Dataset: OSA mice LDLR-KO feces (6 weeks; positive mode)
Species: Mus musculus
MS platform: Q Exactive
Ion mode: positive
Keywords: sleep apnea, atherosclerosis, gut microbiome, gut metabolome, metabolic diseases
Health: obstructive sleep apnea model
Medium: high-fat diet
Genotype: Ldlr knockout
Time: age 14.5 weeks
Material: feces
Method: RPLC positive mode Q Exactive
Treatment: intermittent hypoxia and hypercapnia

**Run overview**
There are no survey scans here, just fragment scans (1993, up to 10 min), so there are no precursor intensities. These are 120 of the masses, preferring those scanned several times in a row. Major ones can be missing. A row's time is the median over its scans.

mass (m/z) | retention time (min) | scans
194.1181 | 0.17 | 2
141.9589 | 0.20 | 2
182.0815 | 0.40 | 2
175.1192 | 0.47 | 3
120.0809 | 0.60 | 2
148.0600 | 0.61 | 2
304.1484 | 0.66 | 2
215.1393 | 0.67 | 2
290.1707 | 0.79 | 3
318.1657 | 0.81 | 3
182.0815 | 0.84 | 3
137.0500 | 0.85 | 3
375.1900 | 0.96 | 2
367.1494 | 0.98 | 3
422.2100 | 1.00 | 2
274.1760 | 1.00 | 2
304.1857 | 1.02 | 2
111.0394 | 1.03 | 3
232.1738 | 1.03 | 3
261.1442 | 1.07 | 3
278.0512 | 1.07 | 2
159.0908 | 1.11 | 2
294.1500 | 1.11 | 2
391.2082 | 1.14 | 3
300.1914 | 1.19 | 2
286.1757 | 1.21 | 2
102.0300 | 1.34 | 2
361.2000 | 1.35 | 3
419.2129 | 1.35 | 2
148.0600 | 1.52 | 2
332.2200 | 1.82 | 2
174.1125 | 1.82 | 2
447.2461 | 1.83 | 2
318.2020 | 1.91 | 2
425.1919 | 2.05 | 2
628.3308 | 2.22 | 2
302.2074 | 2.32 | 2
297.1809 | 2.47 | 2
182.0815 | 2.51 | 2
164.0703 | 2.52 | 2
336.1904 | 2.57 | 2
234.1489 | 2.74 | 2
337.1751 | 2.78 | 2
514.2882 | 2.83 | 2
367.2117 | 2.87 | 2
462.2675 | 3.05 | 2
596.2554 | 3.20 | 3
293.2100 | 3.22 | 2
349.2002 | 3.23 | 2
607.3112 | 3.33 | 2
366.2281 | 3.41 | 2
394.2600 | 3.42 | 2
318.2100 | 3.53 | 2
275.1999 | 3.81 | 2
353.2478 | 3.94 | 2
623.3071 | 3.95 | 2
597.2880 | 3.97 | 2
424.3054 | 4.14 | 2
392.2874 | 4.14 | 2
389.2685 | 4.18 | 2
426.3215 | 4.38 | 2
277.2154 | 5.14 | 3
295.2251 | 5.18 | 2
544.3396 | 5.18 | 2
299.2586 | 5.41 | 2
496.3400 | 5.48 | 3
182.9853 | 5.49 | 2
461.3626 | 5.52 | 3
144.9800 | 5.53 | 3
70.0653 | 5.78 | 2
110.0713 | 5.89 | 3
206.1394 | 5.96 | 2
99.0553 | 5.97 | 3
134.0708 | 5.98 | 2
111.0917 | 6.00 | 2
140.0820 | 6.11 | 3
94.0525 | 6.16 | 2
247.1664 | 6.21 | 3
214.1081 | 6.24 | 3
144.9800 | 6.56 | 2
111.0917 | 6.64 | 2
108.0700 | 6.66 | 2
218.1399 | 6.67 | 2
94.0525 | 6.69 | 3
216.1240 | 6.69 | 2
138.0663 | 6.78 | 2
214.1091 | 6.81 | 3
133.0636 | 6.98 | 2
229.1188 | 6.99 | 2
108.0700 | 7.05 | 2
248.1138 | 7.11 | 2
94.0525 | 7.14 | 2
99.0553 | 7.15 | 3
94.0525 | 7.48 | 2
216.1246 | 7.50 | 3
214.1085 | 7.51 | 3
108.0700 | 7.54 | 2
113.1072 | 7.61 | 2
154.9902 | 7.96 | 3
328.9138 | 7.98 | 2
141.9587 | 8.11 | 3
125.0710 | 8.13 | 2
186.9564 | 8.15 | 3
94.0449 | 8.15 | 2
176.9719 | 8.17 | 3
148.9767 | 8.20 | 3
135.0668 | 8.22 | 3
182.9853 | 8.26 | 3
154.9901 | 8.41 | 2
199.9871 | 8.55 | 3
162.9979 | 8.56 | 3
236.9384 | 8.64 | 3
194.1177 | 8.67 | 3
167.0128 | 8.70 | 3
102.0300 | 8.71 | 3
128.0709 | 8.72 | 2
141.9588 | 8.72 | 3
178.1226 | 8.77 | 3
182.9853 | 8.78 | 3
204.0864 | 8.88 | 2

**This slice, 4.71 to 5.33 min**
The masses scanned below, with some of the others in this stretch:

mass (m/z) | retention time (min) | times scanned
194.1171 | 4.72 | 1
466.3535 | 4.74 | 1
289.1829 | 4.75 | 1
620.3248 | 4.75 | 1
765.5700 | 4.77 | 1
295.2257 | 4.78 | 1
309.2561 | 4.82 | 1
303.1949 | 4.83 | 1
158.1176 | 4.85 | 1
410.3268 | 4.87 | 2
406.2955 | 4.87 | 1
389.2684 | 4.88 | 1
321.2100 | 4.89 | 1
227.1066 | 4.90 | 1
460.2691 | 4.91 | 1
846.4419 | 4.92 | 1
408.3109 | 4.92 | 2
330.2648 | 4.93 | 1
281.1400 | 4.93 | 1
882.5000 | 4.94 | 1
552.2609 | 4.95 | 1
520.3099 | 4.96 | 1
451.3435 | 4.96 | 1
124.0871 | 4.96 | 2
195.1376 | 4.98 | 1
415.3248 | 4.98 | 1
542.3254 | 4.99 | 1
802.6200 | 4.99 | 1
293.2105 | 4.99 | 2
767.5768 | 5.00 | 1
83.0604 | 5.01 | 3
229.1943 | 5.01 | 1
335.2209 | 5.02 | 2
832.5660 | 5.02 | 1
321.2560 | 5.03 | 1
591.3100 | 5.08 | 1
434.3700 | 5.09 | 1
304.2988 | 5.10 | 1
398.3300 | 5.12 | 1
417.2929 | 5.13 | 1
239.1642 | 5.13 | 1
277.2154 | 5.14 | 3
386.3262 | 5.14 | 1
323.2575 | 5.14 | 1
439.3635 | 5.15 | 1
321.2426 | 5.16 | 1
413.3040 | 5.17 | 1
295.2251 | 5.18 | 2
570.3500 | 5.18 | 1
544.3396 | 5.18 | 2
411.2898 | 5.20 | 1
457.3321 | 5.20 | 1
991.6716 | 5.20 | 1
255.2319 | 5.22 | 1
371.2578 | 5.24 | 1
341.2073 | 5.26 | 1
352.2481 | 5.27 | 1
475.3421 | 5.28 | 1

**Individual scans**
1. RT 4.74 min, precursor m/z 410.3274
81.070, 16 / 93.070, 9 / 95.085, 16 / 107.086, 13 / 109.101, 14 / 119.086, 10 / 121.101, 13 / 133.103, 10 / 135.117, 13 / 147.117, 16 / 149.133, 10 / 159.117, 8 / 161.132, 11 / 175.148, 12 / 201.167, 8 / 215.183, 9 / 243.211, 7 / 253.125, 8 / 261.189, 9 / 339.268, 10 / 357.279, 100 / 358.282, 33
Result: Likely Deoxycholic acid, CC(CCC(=O)O)C1CCC2C3CCC4CC(O)CCC4(C)C3CC(O)C12C or a close isomer (C24H40O4, [M+NH4]+). Confidence 0.83. Class: Steroids and steroid derivatives.
Ranked candidates for C24H40O4 [M+NH4]+:
  Deoxycholic acid, CC(CCC(=O)O)C1CCC2C3CCC4CC(O)CCC4(C)C3CC(O)C12C: 40%
  Hyodeoxycholic acid, CC(CCC(=O)O)C1CCC2C3CC(O)C4CC(O)CCC4(C)C3CCC12C: 8%
  ChenoDeoxyCholic acid, CC(CCC(=O)O)C1CCC2C3C(O)CC4CC(O)CCC4(C)C3CCC12C: 8%
  CC(CCC(=O)O)C1CCC2C3CCC4CC(O)CCC4(C)C3C(O)CC12C: 4%
  11beta,12beta-Dihydroxy-5beta-cholan-24-oic Acid, CC(CCC(=O)O)C1CCC2C3CCC4CCCCC4(C)C3C(O)C(O)C12C: 4%
  not listed: 36%
Peaks:
  81.070: C6H9+
  93.070: C7H9+
  95.085: C7H11+
  107.086: C8H11+
  109.101: C8H13+
  119.086: C9H11+
  121.101: C9H13+
  135.117: C10H15+
  147.117: C11H15+
  149.133: C11H17+
  159.117: C12H15+
  161.132: C12H17+
  175.148: C13H19+
  339.268: C24H35O+
  357.279: C24H37O2+ loss of 2 H2O + NH3

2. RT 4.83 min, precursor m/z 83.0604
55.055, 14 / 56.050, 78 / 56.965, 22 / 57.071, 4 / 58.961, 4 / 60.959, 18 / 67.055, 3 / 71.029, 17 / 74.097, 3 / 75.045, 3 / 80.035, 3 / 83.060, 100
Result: [M+H]+ of C4H6N2; best candidate, uncertain: Fomepizole, Cc1cn[nH]c1. Confidence 0.67. Class: Azoles.
Ranked candidates for C4H6N2 [M+H]+:
  Fomepizole, Cc1cn[nH]c1: 67%
  4-methylimidazole, Cc1cnc[nH]1: 7%
  not listed: 26%
Peaks:
  56.050: C3H6N+ loss of HCN
  83.060: C4H7N2+ precursor

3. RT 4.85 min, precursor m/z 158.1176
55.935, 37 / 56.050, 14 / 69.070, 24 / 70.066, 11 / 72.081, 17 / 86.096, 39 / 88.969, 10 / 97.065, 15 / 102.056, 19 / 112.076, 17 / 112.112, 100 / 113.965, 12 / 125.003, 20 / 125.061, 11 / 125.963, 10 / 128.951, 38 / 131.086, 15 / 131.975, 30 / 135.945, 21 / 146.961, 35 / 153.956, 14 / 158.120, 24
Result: Ion C8H16NO2+, likely [M+H]+ of C8H15NO2; structure open. Confidence 0.86.
Peaks:
  56.050: C3H6N+
  69.070: C5H9+ loss of C3H7NO2
  70.066: C4H8N+ loss of C4H8O2
  72.081: C4H10N+ loss of C4H6O2
  86.096: C5H12N+ loss of C3H4O2
  97.065: C6H9O+ loss of C2H7NO
  102.056: C4H8NO2+ loss of C4H8
  112.076: C6H10NO+ loss of C2H6O
  112.112: C7H14N+ loss of CH2O2

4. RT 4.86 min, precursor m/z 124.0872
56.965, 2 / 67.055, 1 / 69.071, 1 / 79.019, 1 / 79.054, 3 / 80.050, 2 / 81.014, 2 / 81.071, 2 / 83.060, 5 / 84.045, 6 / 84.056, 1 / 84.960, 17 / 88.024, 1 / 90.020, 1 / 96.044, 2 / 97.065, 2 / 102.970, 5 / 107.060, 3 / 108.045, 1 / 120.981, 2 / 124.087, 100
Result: Ion formula C6H10N3+; adduct and structure open. This scan alone may not settle the call.

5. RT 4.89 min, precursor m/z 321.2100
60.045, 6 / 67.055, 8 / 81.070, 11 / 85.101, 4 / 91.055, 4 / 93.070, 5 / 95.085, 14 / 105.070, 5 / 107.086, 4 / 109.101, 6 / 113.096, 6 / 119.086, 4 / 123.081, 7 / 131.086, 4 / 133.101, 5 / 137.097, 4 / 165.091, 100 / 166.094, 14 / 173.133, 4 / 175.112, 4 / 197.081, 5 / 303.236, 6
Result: By mass alone: 109.101 C8H13+, 105.070 C8H9+, 95.085 C7H11+, 81.070 C6H9+, 67.055 C5H7+, 60.045 C2H6NO+. Formula candidates: C16H33O4S+, score 0.16.

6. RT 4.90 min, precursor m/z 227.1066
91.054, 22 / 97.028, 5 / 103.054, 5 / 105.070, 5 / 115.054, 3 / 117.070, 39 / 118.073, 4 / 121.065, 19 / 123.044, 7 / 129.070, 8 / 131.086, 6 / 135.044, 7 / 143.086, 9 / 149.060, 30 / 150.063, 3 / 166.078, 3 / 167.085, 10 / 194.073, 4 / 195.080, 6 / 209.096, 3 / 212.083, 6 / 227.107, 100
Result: [M+H]+ of C15H14O2; best candidate, uncertain: Pinosylvin methyl ether, COc1cc(O)cc(C=Cc2ccccc2)c1. Confidence 0.57. Class: Stilbenes.
Ranked candidates for C15H14O2 [M+H]+:
  Pinosylvin methyl ether, COc1cc(O)cc(C=Cc2ccccc2)c1: 57%
  C=C1C(OC)=CC(=O)C1C=Cc1ccccc1: 4%
  5-methoxy-2-[(E)-2-phenylethenyl]phenol, COc1ccc(C=Cc2ccccc2)c(O)c1: 3%
  not listed: 36%
Peaks:
  91.054: C7H7+
  97.028: C5H5O2+
  103.054: C8H7+
  105.070: C8H9+
  115.054: C9H7+
  117.070: C9H9+
  121.065: C8H9O+
  123.044: C7H7O2+
  129.070: C10H9+ loss of C5H6O2
  131.086: C10H11+ loss of C5H4O2
  135.044: C8H7O2+ loss of C7H8
  143.086: C11H11+ loss of C4H4O2
  149.060: C9H9O2+ loss of C6H6
  167.085: C13H11+ loss of C2H4O2
  195.080: C14H11O+ loss of CH4O
  209.096: C15H13O+ loss of H2O
  227.107: C15H15O2+ precursor

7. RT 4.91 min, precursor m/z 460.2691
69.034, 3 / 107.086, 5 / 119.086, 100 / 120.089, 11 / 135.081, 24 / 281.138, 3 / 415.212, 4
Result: By mass alone: 119.086 C9H11+. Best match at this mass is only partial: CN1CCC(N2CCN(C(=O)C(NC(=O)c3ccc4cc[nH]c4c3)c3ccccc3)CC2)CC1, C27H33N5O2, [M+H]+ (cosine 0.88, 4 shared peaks).

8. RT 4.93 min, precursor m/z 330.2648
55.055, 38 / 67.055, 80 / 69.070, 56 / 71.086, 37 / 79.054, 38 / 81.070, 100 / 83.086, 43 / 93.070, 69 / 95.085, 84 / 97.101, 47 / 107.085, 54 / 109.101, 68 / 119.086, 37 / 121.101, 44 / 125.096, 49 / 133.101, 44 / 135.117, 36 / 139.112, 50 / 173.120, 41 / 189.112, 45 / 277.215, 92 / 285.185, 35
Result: Ion formula C18H36NO4+; adduct and structure open. This scan alone may not settle the call. Confidence 0.93.
Peaks:
  55.055: C4H7+
  67.055: C5H7+
  69.070: C5H9+
  71.086: C5H11+
  79.054: C6H7+
  81.070: C6H9+
  83.086: C6H11+
  93.070: C7H9+
  95.085: C7H11+
  97.101: C7H13+
  107.085: C8H11+
  109.101: C8H13+
  119.086: C9H11+
  121.101: C9H13+
  125.096: C8H13O+
  133.101: C10H13+
  135.117: C10H15+
  139.112: C9H15O+
  189.112: C9H17O4+
  277.215: C18H29O2+ loss of 2 H2O + NH3

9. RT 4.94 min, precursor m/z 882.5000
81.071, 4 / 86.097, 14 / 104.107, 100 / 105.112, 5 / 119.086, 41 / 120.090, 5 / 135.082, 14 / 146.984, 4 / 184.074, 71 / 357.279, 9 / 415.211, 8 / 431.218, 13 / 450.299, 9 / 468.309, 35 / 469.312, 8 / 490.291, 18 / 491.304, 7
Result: By mass alone: 119.086 C9H11+, 104.107 C5H14NO+, 86.097 C5H12N+. Possible markers: 104.107 (choline).

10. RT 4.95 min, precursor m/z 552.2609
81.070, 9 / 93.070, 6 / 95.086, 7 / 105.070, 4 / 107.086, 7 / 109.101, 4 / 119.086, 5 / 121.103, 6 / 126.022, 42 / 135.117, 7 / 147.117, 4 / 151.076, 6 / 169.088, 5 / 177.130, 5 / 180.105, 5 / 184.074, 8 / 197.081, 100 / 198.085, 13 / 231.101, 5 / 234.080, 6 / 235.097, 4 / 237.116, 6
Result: Best ion formula, uncertain: C24H42NO13+. The call may need more than this one scan. Confidence 0.65.
Peaks:
  81.070: C6H9+
  93.070: C7H9+
  95.086: C7H11+
  105.070: C8H9+
  107.086: C8H11+
  109.101: C8H13+
  119.086: C9H11+
  135.117: C10H15+
  147.117: C11H15+
  151.076: C9H11O2+
  197.081: C10H13O4+
  231.101: C14H15O3+
  235.097: C13H15O4+

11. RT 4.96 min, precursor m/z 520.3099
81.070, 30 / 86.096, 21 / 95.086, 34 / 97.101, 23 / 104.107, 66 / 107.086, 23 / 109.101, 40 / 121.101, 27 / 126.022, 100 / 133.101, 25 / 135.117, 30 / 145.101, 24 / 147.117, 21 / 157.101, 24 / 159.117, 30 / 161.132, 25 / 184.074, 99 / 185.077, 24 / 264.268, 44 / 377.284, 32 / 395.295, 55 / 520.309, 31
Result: Formula candidates: C29H46NO5S+, score 0.52. If C29H46NO5S+: assigned ions: 377.284 C27H37O+, 264.268 C18H34N+, 161.132 C12H17+, 159.117 C12H15+, 157.101 C12H13+, 147.117 C11H15+, 145.101 C11H13+, 135.117 C10H15+, 133.101 C10H13+, 126.022 C2H8NO3S+, 121.101 C9H13+, 109.101 C8H13+, 107.086 C8H11+, 104.107 C5H14NO+, 97.101 C7H13+, 95.086 C7H11+, 86.096 C5H12N+, 81.070 C6H9+. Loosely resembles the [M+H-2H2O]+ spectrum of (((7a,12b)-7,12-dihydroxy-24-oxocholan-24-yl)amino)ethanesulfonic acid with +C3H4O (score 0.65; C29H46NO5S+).

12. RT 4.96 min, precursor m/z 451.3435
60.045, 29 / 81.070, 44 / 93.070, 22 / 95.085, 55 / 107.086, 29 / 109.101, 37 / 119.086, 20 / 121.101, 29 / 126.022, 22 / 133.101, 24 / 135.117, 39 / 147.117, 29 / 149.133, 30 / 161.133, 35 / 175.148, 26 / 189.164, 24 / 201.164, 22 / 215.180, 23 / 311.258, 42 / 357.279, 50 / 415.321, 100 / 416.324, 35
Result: Ion formula C27H47O5+; adduct and structure open. Confidence 0.97. Class: Steroids and steroid derivatives. This scan alone may not settle the call.
Peaks:
  81.070: C6H9+
  93.070: C7H9+
  95.085: C7H11+
  107.086: C8H11+
  109.101: C8H13+
  119.086: C9H11+
  121.101: C9H13+
  133.101: C10H13+
  135.117: C10H15+
  147.117: C11H15+
  149.133: C11H17+
  161.133: C12H17+
  175.148: C13H19+
  189.164: C14H21+
  201.164: C15H21+
  215.180: C16H23+
  311.258: C19H35O3+
  357.279: C24H37O2+
  415.321: C27H43O3+ loss of 2 H2O

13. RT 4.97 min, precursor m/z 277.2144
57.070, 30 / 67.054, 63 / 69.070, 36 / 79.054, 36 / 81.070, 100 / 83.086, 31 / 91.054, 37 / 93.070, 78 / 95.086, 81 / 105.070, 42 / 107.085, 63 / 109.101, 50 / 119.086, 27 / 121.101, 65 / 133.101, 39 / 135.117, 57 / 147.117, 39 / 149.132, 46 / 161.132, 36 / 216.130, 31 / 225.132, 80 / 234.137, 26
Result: By mass alone: 161.132 C12H17+, 149.132 C11H17+, 147.117 C11H15+, 135.117 C10H15+, 133.101 C10H13+, 121.101 C9H13+, 119.086 C9H11+, 109.101 C8H13+, 107.085 C8H11+, 105.070 C8H9+, 95.086 C7H11+, 93.070 C7H9+, 91.054 C7H7+, 83.086 C6H11+, 81.070 C6H9+, 79.054 C6H7+, 69.070 C5H9+, 67.054 C5H7+, 57.070 C4H9+. Possible markers: 91.054 (benzyl or tropylium).

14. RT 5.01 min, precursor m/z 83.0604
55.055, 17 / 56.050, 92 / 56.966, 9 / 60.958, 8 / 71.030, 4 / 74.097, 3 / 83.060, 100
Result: [M+H]+ of C4H6N2; best candidate, uncertain: Fomepizole, Cc1cn[nH]c1. Confidence 0.66. Class: Azoles.
Ranked candidates for C4H6N2 [M+H]+:
  Fomepizole, Cc1cn[nH]c1: 66%
  4-methylimidazole, Cc1cnc[nH]1: 7%
  not listed: 27%
Peaks:
  56.050: C3H6N+ loss of HCN
  83.060: C4H7N2+ precursor

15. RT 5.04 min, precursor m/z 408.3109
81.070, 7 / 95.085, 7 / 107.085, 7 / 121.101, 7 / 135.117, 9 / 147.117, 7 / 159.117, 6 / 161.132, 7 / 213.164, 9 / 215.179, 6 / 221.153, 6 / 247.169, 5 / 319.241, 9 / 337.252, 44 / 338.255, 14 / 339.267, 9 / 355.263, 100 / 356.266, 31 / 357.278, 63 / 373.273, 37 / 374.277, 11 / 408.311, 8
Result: Tentatively 7alpha-hydroxy-3-oxo-5beta-cholan-24-oate, CC(CCC(=O)O)C1CCC2C3C(O)CC4CC(=O)CCC4(C)C3CCC12C or a related isomer (C24H38O4, [M+NH4]+). Confidence 0.69. Class: Steroids and steroid derivatives.
Ranked candidates for C24H38O4 [M+NH4]+:
  7alpha-hydroxy-3-oxo-5beta-cholan-24-oate, CC(CCC(=O)O)C1CCC2C3C(O)CC4CC(=O)CCC4(C)C3CCC12C: 42%
  12alpha-hydroxy-3-oxo-5beta-cholan-24-oate, CC(CCC(=O)O)C1CCC2C3CCC4CC(=O)CCC4(C)C3CC(O)C12C: 24%
  3beta-Hydroxy-11-oxo-5beta-cholan-24-oic Acid, CC(CCC(=O)O)C1CCC2C3CCC4CC(O)CCC4(C)C3C(=O)CC12C: 6%
  CC(CCC(=O)O)C1CCC2C3CC(=O)C4CC(O)CCC4(C)C3CCC12C: 5%
  not listed: 23%
Peaks:
  81.070: C6H9+
  95.085: C7H11+
  107.085: C8H11+
  121.101: C9H13+
  135.117: C10H15+
  147.117: C11H15+
  159.117: C12H15+
  161.132: C12H17+
  213.164: C16H21+
  215.179: C16H23+
  221.153: C14H21O2+
  247.169: C16H23O2+
  319.241: C24H31+
  337.252: C24H33O+
  355.263: C24H35O2+ loss of 2 H2O + NH3
  373.273: C24H37O3+ loss of H2O + NH3
  408.311: C24H42NO4+ precursor

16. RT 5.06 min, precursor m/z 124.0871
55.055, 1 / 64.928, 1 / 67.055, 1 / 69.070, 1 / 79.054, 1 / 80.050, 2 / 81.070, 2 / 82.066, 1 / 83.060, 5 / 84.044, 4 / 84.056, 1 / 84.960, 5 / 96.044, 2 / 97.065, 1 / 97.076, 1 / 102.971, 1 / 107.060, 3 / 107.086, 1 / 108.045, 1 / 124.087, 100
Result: Ion formula C6H10N3+; adduct and structure open. This scan alone may not settle the call.

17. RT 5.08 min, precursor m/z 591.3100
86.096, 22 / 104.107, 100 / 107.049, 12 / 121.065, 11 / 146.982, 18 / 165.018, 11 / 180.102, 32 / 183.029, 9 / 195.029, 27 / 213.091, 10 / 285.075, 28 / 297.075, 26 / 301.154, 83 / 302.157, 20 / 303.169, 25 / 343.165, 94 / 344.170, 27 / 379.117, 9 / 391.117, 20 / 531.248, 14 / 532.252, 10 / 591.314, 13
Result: By mass alone: 104.107 C5H14NO+, 86.096 C5H12N+. Possible markers: 104.107 (choline), 86.096 (leucine or isoleucine immonium).

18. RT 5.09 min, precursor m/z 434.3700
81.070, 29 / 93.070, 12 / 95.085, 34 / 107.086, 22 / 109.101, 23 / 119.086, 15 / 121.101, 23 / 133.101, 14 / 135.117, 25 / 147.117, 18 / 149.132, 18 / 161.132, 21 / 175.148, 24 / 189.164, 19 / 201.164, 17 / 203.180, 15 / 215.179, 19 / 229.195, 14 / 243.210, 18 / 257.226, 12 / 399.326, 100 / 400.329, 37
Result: By mass alone: 161.132 C12H17+, 149.132 C11H17+, 147.117 C11H15+, 135.117 C10H15+, 133.101 C10H13+, 121.101 C9H13+, 119.086 C9H11+, 109.101 C8H13+, 107.086 C8H11+, 95.085 C7H11+, 93.070 C7H9+, 81.070 C6H9+.

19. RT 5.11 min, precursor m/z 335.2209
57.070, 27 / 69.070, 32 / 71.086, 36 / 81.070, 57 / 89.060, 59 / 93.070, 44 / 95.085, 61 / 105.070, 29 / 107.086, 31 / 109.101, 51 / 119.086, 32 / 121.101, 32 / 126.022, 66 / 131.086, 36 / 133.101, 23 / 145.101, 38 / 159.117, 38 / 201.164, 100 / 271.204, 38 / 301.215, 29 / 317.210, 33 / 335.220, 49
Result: Ion C20H31O4+, likely [M+H]+ of C20H30O4; structure open. This scan alone may not settle the call. Confidence 0.77.
Peaks:
  57.070: C4H9+
  69.070: C5H9+
  71.086: C5H11+
  81.070: C6H9+
  93.070: C7H9+
  95.085: C7H11+
  105.070: C8H9+
  107.086: C8H11+
  109.101: C8H13+
  119.086: C9H11+
  121.101: C9H13+
  131.086: C10H11+
  133.101: C10H13+
  145.101: C11H13+
  159.117: C12H15+
  201.164: C15H21+
  271.204: C19H27O+ loss of CH2O2 + H2O
  317.210: C20H29O3+ loss of H2O
  335.220: C20H31O4+ precursor

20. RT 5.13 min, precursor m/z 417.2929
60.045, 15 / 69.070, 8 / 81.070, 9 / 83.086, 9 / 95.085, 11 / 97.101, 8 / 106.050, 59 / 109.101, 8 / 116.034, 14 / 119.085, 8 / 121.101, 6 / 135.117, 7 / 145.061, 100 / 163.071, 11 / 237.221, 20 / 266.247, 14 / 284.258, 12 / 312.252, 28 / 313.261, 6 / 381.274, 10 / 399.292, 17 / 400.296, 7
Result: Ion C21H41N2O6+, likely [M+H]+ of C21H40N2O6; structure open. Confidence 0.82. Class: Carboxylic acids and derivatives. This scan alone may not settle the call.
Ranked candidates for C21H40N2O6 [M+H]+:
  CCCCCCCCCCCCCC(O)CC(=O)NCC(=O)NC(CO)C(=O)O (in silico): 12%
  CC(C)CCCCCCCCCCC(O)CC(=O)NCC(=O)NC(CO)C(=O)O (in silico): 5%
  not listed: 83%
Peaks:
  60.045: C2H6NO+
  69.070: C5H9+
  81.070: C6H9+
  83.086: C6H11+
  95.085: C7H11+
  97.101: C7H13+
  106.050: C3H8NO3+
  109.101: C8H13+
  116.034: C4H6NO3+
  119.085: C9H11+
  121.101: C9H13+
  135.117: C10H15+
  145.061: C5H9N2O3+
  163.071: C5H11N2O4+
  237.221: C16H29O+
  266.247: C17H32NO+
  284.258: C17H34NO2+
  312.252: C18H34NO3+
  381.274: C21H37N2O4+ loss of 2 H2O

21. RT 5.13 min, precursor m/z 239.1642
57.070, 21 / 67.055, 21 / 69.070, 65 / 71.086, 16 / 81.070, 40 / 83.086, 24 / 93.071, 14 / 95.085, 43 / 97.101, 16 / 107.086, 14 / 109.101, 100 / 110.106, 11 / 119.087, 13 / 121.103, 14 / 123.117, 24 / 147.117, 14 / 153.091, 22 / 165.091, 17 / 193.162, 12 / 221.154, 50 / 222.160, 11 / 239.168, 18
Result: Neutral losses: H2O to 221.154. By mass alone: 147.117 C11H15+, 123.117 C9H15+, 121.103 C9H13+, 109.101 C8H13+, 107.086 C8H11+, 97.101 C7H13+, 95.085 C7H11+, 93.071 C7H9+, 83.086 C6H11+, 81.070 C6H9+, 71.086 C5H11+, 69.070 C5H9+, 67.055 C5H7+, 57.070 C4H9+.

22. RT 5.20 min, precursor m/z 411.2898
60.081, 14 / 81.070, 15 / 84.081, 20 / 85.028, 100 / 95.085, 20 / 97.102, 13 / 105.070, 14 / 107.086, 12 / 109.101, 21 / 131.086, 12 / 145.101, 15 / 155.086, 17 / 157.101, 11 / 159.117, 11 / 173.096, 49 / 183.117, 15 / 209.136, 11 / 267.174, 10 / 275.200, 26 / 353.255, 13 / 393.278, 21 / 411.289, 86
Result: Neutral losses: H2O to 393.278. By mass alone: 159.117 C12H15+, 157.101 C12H13+, 155.086 C12H11+, 145.101 C11H13+, 131.086 C10H11+, 109.101 C8H13+, 107.086 C8H11+, 105.070 C8H9+, 97.102 C7H13+, 95.085 C7H11+, 85.028 C4H5O2+, 84.081 C5H10N+, 81.070 C6H9+, 60.081 C3H10N+. Possible markers: 85.028 (the acylcarnitine marker), 84.081 (lysine or pipecolate immonium).

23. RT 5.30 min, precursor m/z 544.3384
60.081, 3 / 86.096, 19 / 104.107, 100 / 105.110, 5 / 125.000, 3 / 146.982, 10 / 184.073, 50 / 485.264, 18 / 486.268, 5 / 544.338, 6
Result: Ion C26H52NNaO7P+, likely [M+Na]+ of C26H52NO7P; structure open. Confidence 0.80. Class: Glycerophospholipids.
Peaks:
  86.096: C5H12N+
  104.107: C5H14NO+
  146.982: C2H5NaO4P+
  485.264: C23H43NaO7P+ loss of C3H9N
  544.338: C26H52NNaO7P+ precursor

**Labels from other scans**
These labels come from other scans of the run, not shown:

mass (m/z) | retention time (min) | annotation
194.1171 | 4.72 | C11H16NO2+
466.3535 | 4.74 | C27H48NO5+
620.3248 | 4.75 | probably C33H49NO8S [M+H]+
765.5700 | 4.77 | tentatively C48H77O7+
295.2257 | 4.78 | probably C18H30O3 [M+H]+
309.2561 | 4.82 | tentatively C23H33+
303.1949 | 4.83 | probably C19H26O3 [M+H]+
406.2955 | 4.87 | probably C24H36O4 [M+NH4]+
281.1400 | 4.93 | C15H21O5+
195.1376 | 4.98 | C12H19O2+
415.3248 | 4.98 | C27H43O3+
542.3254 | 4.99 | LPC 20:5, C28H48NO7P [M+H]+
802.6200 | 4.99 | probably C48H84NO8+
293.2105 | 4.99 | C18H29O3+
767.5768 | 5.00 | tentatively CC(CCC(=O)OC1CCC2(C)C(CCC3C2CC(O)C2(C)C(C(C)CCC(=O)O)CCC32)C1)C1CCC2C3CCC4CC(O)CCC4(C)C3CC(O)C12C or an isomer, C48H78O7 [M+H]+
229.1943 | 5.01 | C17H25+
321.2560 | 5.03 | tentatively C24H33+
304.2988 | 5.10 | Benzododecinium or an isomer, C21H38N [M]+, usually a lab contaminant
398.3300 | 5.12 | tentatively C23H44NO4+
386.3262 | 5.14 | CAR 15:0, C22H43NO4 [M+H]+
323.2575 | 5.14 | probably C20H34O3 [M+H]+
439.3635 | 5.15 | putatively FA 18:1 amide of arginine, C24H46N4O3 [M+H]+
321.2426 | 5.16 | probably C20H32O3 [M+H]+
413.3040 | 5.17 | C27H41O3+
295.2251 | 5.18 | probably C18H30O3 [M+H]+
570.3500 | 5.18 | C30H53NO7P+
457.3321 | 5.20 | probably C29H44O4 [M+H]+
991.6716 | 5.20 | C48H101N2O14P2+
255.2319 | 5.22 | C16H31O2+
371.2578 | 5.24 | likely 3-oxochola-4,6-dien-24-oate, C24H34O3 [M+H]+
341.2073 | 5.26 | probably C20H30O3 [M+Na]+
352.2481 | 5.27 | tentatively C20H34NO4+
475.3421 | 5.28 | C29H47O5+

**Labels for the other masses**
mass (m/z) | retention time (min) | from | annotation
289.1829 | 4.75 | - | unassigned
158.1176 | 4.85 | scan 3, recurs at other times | probably C8H15NO2 [M+H]+ (perhaps background, or a peak's tail)
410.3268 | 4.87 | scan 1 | likely Deoxycholic acid or an isomer, C24H40O4 [M+NH4]+
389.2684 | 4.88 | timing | probably [M+H]+ of the molecule that gives 406.2955 (C24H36O4)
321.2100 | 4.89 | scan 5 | unassigned
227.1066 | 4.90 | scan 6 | tentatively Pinosylvin methyl ether, C15H14O2 [M+H]+
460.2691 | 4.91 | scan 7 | unassigned
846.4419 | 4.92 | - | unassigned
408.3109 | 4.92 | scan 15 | tentatively 7alpha-hydroxy-3-oxo-5beta-cholan-24-oate or an isomer, C24H38O4 [M+NH4]+
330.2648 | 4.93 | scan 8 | probably C18H36NO4+
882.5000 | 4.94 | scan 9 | unassigned
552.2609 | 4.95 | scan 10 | tentatively C24H42NO13+
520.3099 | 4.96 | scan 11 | unassigned
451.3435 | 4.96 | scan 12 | probably C27H47O5+
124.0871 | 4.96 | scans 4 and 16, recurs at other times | probably C6H10N3+ (perhaps background, or a peak's tail)
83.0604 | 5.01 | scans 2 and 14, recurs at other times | tentatively Fomepizole, C4H6N2 [M+H]+ (perhaps background, or a peak's tail)
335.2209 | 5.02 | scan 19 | probably C20H30O4 [M+H]+
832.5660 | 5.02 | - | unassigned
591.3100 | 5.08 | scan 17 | unassigned
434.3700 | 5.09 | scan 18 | unassigned
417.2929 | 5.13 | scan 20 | probably C21H40N2O6 [M+H]+
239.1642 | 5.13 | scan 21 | unassigned
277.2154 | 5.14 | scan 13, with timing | probably [M+H-H2O]+ of the molecule that gives 295.2251 (C18H30O3)
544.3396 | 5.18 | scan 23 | probably C26H52NO7P [M+Na]+
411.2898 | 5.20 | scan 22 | unassigned

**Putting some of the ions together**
- At 4.87 min, 2 masses probably come from one molecule, C24H36O4: 406.2955 [M+NH4]+ and 389.2684 [M+H]+.
- At 5.18 min, 2 masses probably come from one molecule, C18H30O3: 295.2251 [M+H]+ and 277.2154 [M+H-H2O]+.